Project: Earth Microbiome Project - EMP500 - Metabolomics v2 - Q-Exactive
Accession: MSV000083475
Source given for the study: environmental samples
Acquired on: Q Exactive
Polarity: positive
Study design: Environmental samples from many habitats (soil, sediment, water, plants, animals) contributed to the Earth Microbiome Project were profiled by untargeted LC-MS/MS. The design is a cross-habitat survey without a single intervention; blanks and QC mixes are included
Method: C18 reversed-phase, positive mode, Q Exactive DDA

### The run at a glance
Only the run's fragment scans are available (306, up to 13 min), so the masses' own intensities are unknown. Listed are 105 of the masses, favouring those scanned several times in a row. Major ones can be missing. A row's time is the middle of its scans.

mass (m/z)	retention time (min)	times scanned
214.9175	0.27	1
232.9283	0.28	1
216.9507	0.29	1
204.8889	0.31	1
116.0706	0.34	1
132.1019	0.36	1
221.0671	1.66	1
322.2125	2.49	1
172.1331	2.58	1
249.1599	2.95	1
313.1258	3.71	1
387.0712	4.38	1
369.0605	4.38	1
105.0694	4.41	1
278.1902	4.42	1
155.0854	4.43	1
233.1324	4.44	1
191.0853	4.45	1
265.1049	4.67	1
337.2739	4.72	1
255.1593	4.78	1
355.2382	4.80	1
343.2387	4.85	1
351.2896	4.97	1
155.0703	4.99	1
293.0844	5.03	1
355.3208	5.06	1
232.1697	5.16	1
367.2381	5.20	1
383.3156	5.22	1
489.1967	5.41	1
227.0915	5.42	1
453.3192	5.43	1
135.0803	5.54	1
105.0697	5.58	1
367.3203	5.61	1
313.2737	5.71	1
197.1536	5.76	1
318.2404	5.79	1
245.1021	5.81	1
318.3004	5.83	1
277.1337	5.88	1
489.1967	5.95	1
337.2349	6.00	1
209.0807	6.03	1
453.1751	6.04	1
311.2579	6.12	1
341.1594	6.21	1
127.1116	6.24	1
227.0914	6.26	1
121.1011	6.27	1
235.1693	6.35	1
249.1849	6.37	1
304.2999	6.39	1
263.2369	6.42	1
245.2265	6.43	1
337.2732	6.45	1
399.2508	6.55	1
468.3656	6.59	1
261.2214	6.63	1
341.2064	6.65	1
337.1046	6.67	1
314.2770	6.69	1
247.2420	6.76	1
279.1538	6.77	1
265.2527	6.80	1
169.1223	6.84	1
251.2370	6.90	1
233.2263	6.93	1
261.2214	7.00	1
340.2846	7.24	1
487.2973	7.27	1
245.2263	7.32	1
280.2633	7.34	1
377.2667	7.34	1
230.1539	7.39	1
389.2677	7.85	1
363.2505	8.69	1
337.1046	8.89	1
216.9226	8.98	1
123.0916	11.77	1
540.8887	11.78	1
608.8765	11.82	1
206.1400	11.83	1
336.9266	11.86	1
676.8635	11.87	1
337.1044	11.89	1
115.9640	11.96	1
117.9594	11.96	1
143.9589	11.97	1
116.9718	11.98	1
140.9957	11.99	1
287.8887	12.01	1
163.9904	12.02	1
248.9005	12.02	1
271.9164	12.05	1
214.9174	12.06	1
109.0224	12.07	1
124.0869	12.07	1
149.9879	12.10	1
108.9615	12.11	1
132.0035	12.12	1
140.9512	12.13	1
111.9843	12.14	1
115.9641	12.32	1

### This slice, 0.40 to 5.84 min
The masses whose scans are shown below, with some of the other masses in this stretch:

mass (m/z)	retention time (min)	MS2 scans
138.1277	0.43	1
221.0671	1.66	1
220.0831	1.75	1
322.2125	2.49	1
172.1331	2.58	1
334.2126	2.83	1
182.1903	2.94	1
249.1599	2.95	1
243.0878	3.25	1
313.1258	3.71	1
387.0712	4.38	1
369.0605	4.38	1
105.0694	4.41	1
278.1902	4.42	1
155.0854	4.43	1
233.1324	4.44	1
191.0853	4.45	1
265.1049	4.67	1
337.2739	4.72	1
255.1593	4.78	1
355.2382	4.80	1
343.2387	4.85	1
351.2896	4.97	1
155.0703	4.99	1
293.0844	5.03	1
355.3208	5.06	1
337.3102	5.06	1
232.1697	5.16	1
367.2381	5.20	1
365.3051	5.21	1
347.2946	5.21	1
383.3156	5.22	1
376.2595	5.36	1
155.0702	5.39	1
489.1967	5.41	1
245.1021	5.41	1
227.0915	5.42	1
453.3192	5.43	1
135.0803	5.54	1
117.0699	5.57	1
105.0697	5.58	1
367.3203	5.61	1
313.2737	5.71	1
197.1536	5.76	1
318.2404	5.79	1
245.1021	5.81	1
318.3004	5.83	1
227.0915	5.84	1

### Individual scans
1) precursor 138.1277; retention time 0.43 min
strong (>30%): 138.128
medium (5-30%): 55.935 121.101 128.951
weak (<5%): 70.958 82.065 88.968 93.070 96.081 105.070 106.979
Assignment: Ion formula C9H16N+; adduct and structure open.
Fragment ions: 93.070 C7H9+ (C2H7N lost); 96.081 C6H10N+ (C3H6 lost); 121.101 C9H13+ (NH3 lost); 138.128 C9H16N+ precursor

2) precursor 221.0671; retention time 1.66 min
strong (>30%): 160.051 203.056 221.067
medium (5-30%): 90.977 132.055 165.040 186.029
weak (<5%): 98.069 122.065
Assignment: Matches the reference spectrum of 6-propionylpteridine-2,4(1H,3H)-dione. Formula C9H8N4O3, ion [M+H]+, structure CCC(=O)c1cnc2[nH]c(=O)[nH]c(=O)c2n1.
Fragment ions: 132.055 C7H6N3+ (C2H3NO3 lost); 160.051 C8H6N3O+ (CH3NO2 lost); 165.040 C6H5N4O2+ (C3H4O lost); 203.056 C9H7N4O2+ (H2O lost); 221.067 C9H9N4O3+ precursor

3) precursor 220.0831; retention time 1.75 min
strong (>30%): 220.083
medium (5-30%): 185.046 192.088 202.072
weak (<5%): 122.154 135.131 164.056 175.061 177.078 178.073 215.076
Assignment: Tentatively 2-amino-6-propanoyl-3H-pteridin-4-one, CCC(=O)c1cnc2nc(N)[nH]c(=O)c2n1 or a related isomer (C9H9N5O2, [M+H]+). Likely class: Pteridines and derivatives.
Fragment ions: 164.056 C6H6N5O+ (C3H4O lost); 175.061 C8H7N4O+ (CH3NO lost); 178.073 C7H8N5O+ (C2H2O lost); 185.046 C9H5N4O+ (H2O + NH3 lost); 192.088 C8H10N5O+ (CO lost); 202.072 C9H8N5O+ (H2O lost); 220.083 C9H10N5O2+ precursor
Possible structures for C9H9N5O2 [M+H]+ (probability): 2-amino-6-propanoyl-3H-pteridin-4-one, CCC(=O)c1cnc2nc(N)[nH]c(=O)c2n1 (0.45); Nc1nc2n[nH]c(CC#CCO)c2c(=O)[nH]1 (0.07); other (0.48)

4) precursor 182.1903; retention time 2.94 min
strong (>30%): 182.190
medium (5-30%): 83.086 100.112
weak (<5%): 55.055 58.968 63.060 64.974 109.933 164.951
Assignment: Ion formula C12H24N+; adduct and structure open.
Fragment ions: 55.055 C4H7+; 83.086 C6H11+ (C6H13N lost); 100.112 C6H14N+ (C6H10 lost); 182.190 C12H24N+ precursor

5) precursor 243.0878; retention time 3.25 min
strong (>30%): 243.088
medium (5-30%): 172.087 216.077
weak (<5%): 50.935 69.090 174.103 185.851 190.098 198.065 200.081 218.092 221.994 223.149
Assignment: lumichrome, C12H10N4O2, [M+H]+, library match (level 2). SMILES Cc1cc2nc3nc(O)nc(O)c3nc2cc1C.
Fragment ions: 172.087 C10H10N3+ (C2HNO2 lost); 200.081 C11H10N3O+ (HNCO lost); 216.077 C11H10N3O2+ (HCN lost); 243.088 C12H11N4O2+ precursor

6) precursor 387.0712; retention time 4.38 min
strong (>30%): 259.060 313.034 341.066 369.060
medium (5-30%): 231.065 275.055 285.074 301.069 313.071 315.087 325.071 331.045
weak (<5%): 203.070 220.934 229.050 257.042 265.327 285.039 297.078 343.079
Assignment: Ion formula C19H15O9+; adduct and structure open. Likely class: Organooxygen compounds.
Fragment ions: 229.050 C13H9O4+; 231.065 C13H11O4+; 259.060 C14H11O5+; 275.055 C14H11O6+; 313.034 C16H9O7+ (C3H6O2 lost); 313.071 C17H13O6+ (C2H2O3 lost); 315.087 C17H15O6+ (C2O3 lost); 325.071 C18H13O6+ (CH2O3 lost); 331.045 C16H11O8+ (C3H4O lost); 341.066 C18H13O7+ (CH2O2 lost); 369.060 C19H13O8+ (H2O lost)

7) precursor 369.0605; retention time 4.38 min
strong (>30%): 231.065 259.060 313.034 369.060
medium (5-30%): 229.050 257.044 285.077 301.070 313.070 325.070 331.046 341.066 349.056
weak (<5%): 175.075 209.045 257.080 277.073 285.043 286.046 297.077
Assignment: Ion formula C19H13O8+; adduct and structure open.

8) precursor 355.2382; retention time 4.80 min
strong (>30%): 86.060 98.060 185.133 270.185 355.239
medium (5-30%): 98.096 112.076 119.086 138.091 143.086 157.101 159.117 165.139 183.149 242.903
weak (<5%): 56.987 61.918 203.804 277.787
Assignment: Ion formula probably C22H31N2O2+.
Fragment ions: 86.060 C4H8NO+; 98.060 C5H8NO+; 98.096 C6H12N+; 112.076 C6H10NO+; 119.086 C9H11+; 138.091 C8H12NO+; 143.086 C11H11+; 157.101 C12H13+; 159.117 C12H15+; 165.139 C10H17N2+; 183.149 C10H19N2O+; 185.133 C14H17+; 270.185 C18H24NO+ (C4H7NO lost); 355.239 C22H31N2O2+ precursor

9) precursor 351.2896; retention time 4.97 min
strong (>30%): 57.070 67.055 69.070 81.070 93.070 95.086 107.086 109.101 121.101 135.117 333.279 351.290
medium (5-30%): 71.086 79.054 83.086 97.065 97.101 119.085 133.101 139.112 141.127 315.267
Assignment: Ion formula C22H39O3+; adduct and structure open.
Fragment ions: 57.070 C4H9+; 67.055 C5H7+; 69.070 C5H9+; 71.086 C5H11+; 79.054 C6H7+; 81.070 C6H9+; 83.086 C6H11+; 93.070 C7H9+; 95.086 C7H11+; 97.065 C6H9O+; 97.101 C7H13+; 107.086 C8H11+; 109.101 C8H13+; 119.085 C9H11+; 121.101 C9H13+; 133.101 C10H13+; 135.117 C10H15+; 139.112 C9H15O+; 141.127 C9H17O+; 315.267 C22H35O+ (2 H2O lost); 333.279 C22H37O2+ (H2O lost); 351.290 C22H39O3+ precursor

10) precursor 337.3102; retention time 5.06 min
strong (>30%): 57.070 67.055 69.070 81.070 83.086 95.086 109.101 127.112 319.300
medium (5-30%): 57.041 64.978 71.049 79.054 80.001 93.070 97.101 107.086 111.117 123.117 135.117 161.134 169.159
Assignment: Ion formula C22H41O2+; adduct and structure open.
Fragment ions: 57.070 C4H9+; 67.055 C5H7+; 69.070 C5H9+; 71.049 C4H7O+; 79.054 C6H7+; 81.070 C6H9+; 83.086 C6H11+; 93.070 C7H9+; 95.086 C7H11+; 97.101 C7H13+; 107.086 C8H11+; 109.101 C8H13+; 111.117 C8H15+; 123.117 C9H15+; 127.112 C8H15O+; 135.117 C10H15+; 169.159 C11H21O+; 319.300 C22H39O+ (H2O lost)

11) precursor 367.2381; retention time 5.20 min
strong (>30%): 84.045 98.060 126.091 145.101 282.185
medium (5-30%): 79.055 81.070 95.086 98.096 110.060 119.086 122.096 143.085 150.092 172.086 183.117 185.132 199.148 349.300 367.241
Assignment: Ion formula probably C23H31N2O2+.
Fragment ions: 79.055 C6H7+; 81.070 C6H9+; 84.045 C4H6NO+; 95.086 C7H11+; 98.060 C5H8NO+; 98.096 C6H12N+; 110.060 C6H8NO+; 119.086 C9H11+; 122.096 C8H12N+; 126.091 C7H12NO+; 143.085 C11H11+; 145.101 C11H13+; 150.092 C9H12NO+; 183.117 C14H15+; 185.132 C14H17+; 199.148 C15H19+; 282.185 C19H24NO+ (C4H7NO lost); 367.241 C23H31N2O2+ precursor

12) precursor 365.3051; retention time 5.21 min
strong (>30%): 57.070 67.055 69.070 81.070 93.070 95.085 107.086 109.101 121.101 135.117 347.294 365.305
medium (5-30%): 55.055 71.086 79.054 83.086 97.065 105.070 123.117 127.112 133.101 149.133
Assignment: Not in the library, but it fragments like FA 18:2;O offset by +68.0626 = +C5H8. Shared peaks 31, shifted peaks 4. That gives C23H40O3 ([M+H]+). Treat the relationship as a lead only.
Fragment ions: 55.055 C4H7+; 57.070 C4H9+; 67.055 C5H7+; 69.070 C5H9+; 71.086 C5H11+; 79.054 C6H7+; 81.070 C6H9+; 83.086 C6H11+; 93.070 C7H9+; 95.085 C7H11+; 97.065 C6H9O+; 105.070 C8H9+; 107.086 C8H11+; 109.101 C8H13+; 121.101 C9H13+; 123.117 C9H15+; 133.101 C10H13+; 135.117 C10H15+; 149.133 C11H17+; 347.294 C23H39O2+ (H2O lost); 365.305 C23H41O3+ precursor

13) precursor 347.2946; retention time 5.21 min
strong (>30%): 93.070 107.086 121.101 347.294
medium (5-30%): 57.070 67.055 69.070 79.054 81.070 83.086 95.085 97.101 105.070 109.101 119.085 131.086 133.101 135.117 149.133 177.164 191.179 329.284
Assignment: Appears at about the same time as scan 12, and the two masses fit one molecule, C23H40O3, as [M+H]+ there and [M+H-H2O]+ here. So this ion is probably C23H39O2+.
Fragment ions: 57.070 C4H9+; 67.055 C5H7+; 69.070 C5H9+; 79.054 C6H7+; 81.070 C6H9+; 83.086 C6H11+; 93.070 C7H9+; 95.085 C7H11+; 97.101 C7H13+; 105.070 C8H9+; 107.086 C8H11+; 109.101 C8H13+; 119.085 C9H11+; 121.101 C9H13+; 131.086 C10H11+; 133.101 C10H13+; 135.117 C10H15+; 149.133 C11H17+; 177.164 C13H21+; 191.179 C14H23+; 329.284 C23H37O+ (H2O lost); 347.294 C23H39O2+ precursor

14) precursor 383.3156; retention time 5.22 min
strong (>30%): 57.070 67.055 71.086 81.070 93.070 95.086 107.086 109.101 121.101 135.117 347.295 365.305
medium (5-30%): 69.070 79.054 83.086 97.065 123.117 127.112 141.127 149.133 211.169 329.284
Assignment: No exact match. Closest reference: FA 18:1;O2 ([M+H]+ 315.2530), shifted by +68.0626 (+C5H8). 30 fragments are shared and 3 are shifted. That gives C23H42O4 ([M+H]+). The formula is firmer than the structure.
Fragment ions: 57.070 C4H9+; 67.055 C5H7+; 69.070 C5H9+; 71.086 C5H11+; 79.054 C6H7+; 81.070 C6H9+; 83.086 C6H11+; 93.070 C7H9+; 95.086 C7H11+; 97.065 C6H9O+; 107.086 C8H11+; 109.101 C8H13+; 121.101 C9H13+; 123.117 C9H15+; 135.117 C10H15+; 149.133 C11H17+; 329.284 C23H37O+ (3 H2O lost); 347.295 C23H39O2+ (2 H2O lost)

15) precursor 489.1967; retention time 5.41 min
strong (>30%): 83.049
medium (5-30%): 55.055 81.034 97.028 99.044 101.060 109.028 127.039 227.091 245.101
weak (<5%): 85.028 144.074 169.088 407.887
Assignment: Ion formula C22H33O12+; adduct and structure open.
Fragment ions: 55.055 C4H7+; 81.034 C5H5O+; 83.049 C5H7O+; 85.028 C4H5O2+; 97.028 C5H5O2+; 99.044 C5H7O2+; 101.060 C5H9O2+; 109.028 C6H5O2+; 127.039 C6H7O3+; 227.091 C11H15O5+

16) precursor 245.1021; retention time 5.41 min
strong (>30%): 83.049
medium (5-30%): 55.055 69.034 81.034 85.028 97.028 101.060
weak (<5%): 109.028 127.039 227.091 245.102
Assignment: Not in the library, but it fragments like 2-methyl-3-[(2S,3R,4S,5S,6R)-3,4,5-trihydroxy-6-(hydroxymethyl)oxan-2-yl]oxypyran-4-one (Cc1occc(=O)c1OC1OC(CO)C(O)C(O)C1O) offset by -43.9898 = -CO2. 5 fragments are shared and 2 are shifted. So [M+H]+ of C11H16O6. Most simply a carboxyl group missing, position undetermined. Treat the relationship as a lead only.
Fragment ions: 69.034 C4H5O+; 81.034 C5H5O+; 83.049 C5H7O+; 85.028 C4H5O2+; 97.028 C5H5O2+; 101.060 C5H9O2+; 109.028 C6H5O2+; 127.039 C6H7O3+; 245.102 C11H17O6+ precursor

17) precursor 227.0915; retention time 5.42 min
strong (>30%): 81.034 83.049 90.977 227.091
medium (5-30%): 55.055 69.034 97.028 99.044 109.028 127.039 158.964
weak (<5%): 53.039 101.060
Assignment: Appears at about the same time as scan 16, and the two masses fit one molecule, C11H16O6, as [M+H]+ there and [M+H-H2O]+ here. The ion is then C11H15O5+.
Fragment ions: 53.039 C4H5+; 55.055 C4H7+; 69.034 C4H5O+; 81.034 C5H5O+; 83.049 C5H7O+; 97.028 C5H5O2+; 99.044 C5H7O2+; 101.060 C5H9O2+; 109.028 C6H5O2+; 127.039 C6H7O3+; 227.091 C11H15O5+ precursor

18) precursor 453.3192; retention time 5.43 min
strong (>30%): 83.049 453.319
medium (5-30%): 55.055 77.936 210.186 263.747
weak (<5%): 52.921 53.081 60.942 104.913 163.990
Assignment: Fragments with one fitting formula: 83.049 C5H7O+, 55.055 C4H7+. No formula scored well. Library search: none.

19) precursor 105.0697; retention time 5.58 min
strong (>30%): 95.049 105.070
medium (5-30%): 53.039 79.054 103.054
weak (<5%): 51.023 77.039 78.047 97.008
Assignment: Ion formula C8H9+; adduct and structure open.

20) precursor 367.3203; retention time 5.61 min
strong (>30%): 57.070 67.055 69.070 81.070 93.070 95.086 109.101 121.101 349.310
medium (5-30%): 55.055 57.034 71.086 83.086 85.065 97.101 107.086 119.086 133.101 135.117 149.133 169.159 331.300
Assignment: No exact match. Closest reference: FA 22:1 ([M+H]+ 339.3258), shifted by +27.9949 (+CO). (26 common, 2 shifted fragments) Ion C23H43O3+, neutral C23H42O3. Treat the relationship as a lead only.
Fragment ions: 55.055 C4H7+; 57.034 C3H5O+; 57.070 C4H9+; 67.055 C5H7+; 69.070 C5H9+; 71.086 C5H11+; 81.070 C6H9+; 83.086 C6H11+; 85.065 C5H9O+; 93.070 C7H9+; 95.086 C7H11+; 97.101 C7H13+; 107.086 C8H11+; 109.101 C8H13+; 121.101 C9H13+; 135.117 C10H15+; 149.133 C11H17+; 331.300 C23H39O+ (2 H2O lost); 349.310 C23H41O2+ (H2O lost)

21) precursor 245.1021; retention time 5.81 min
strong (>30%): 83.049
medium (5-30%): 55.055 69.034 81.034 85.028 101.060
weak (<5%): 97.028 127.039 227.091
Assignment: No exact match. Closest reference: 2-methyl-3-[(2S,3R,4S,5S,6R)-3,4,5-trihydroxy-6-(hydroxymethyl)oxan-2-yl]oxypyran-4-one, Cc1occc(=O)c1OC1OC(CO)C(O)C(O)C1O ([M+H]+ 289.0918), shifted by -43.9898 (-CO2). (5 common, 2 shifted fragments) Ion C11H17O6+, neutral C11H16O6. Probably a carboxyl group missing; the site is not known. Treat the relationship as a lead only.
Fragment ions: 69.034 C4H5O+; 81.034 C5H5O+; 83.049 C5H7O+; 85.028 C4H5O2+; 97.028 C5H5O2+; 101.060 C5H9O2+; 127.039 C6H7O3+

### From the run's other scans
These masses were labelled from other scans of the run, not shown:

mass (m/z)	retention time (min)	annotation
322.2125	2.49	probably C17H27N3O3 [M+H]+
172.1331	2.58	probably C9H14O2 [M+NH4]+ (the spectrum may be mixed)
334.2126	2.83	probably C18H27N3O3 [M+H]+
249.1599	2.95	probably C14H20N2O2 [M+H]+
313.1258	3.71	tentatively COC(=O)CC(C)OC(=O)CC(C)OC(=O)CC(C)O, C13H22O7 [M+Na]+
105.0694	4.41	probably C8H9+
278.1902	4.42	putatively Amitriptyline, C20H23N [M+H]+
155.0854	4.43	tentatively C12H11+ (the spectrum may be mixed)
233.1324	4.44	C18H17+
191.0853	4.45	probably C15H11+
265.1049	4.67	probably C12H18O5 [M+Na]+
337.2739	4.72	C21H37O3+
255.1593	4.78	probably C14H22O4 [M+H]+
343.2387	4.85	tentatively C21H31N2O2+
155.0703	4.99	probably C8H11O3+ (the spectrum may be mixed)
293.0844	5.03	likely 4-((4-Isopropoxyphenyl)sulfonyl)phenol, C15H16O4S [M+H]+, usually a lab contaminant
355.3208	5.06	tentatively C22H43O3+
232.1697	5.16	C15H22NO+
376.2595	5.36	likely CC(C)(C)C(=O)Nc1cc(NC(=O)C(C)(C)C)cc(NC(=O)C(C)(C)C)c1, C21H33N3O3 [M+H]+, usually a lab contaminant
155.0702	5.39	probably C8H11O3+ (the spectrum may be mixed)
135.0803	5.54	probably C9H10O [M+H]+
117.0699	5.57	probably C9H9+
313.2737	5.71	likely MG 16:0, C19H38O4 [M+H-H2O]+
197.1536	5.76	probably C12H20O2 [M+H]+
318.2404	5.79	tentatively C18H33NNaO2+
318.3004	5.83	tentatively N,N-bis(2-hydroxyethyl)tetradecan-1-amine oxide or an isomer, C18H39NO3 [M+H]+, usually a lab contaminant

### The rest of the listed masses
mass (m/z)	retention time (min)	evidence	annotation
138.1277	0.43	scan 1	C9H16N+
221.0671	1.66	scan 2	putatively 6-propionylpteridine-2,4(1H,3H)-dione, C9H8N4O3 [M+H]+
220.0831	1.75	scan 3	tentatively 2-amino-6-propanoyl-3H-pteridin-4-one or an isomer, C9H9N5O2 [M+H]+
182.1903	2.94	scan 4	C12H24N+
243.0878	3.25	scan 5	putatively lumichrome, C12H10N4O2 [M+H]+
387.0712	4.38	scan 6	C19H15O9+
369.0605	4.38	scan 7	probably C19H13O8+
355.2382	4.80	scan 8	tentatively C22H31N2O2+
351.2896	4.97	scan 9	C22H39O3+
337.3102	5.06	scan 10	C22H41O2+
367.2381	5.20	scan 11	tentatively C23H31N2O2+
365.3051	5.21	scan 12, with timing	probably [M+H-H2O]+ of the molecule that gives 383.3156 (C23H42O4)
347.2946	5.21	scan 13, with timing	probably [M+H-2H2O]+ of the molecule that gives 383.3156 (C23H42O4)
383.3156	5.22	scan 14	probably C23H42O4 [M+H]+
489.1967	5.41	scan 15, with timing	probably [2M+H]+ of the molecule that gives 245.1021 (C11H16O6)
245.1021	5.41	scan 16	probably C11H16O6 [M+H]+
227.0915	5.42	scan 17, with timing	probably [M+H-H2O]+ of the molecule that gives 245.1021 (C11H16O6)
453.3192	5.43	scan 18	unknown
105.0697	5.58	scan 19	probably C8H9+
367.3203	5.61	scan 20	probably C23H42O3 [M+H]+
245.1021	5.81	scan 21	probably C11H16O6 [M+H]+
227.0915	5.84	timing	probably [M+H-H2O]+ of the molecule that gives 245.1021 (C11H16O6)

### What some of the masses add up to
- At 5.22 min, 3 masses probably come from one molecule, C23H42O4: 383.3156 [M+H]+, 365.3051 [M+H-H2O]+ and 347.2946 [M+H-2H2O]+.
- At 5.41 min, 3 masses probably come from one molecule, C11H16O6: 245.1021 [M+H]+, 227.0915 [M+H-H2O]+ and 489.1967 [2M+H]+.
- At 5.81 min, 2 masses probably come from one molecule, C11H16O6: 245.1021 [M+H]+ and 227.0915 [M+H-H2O]+.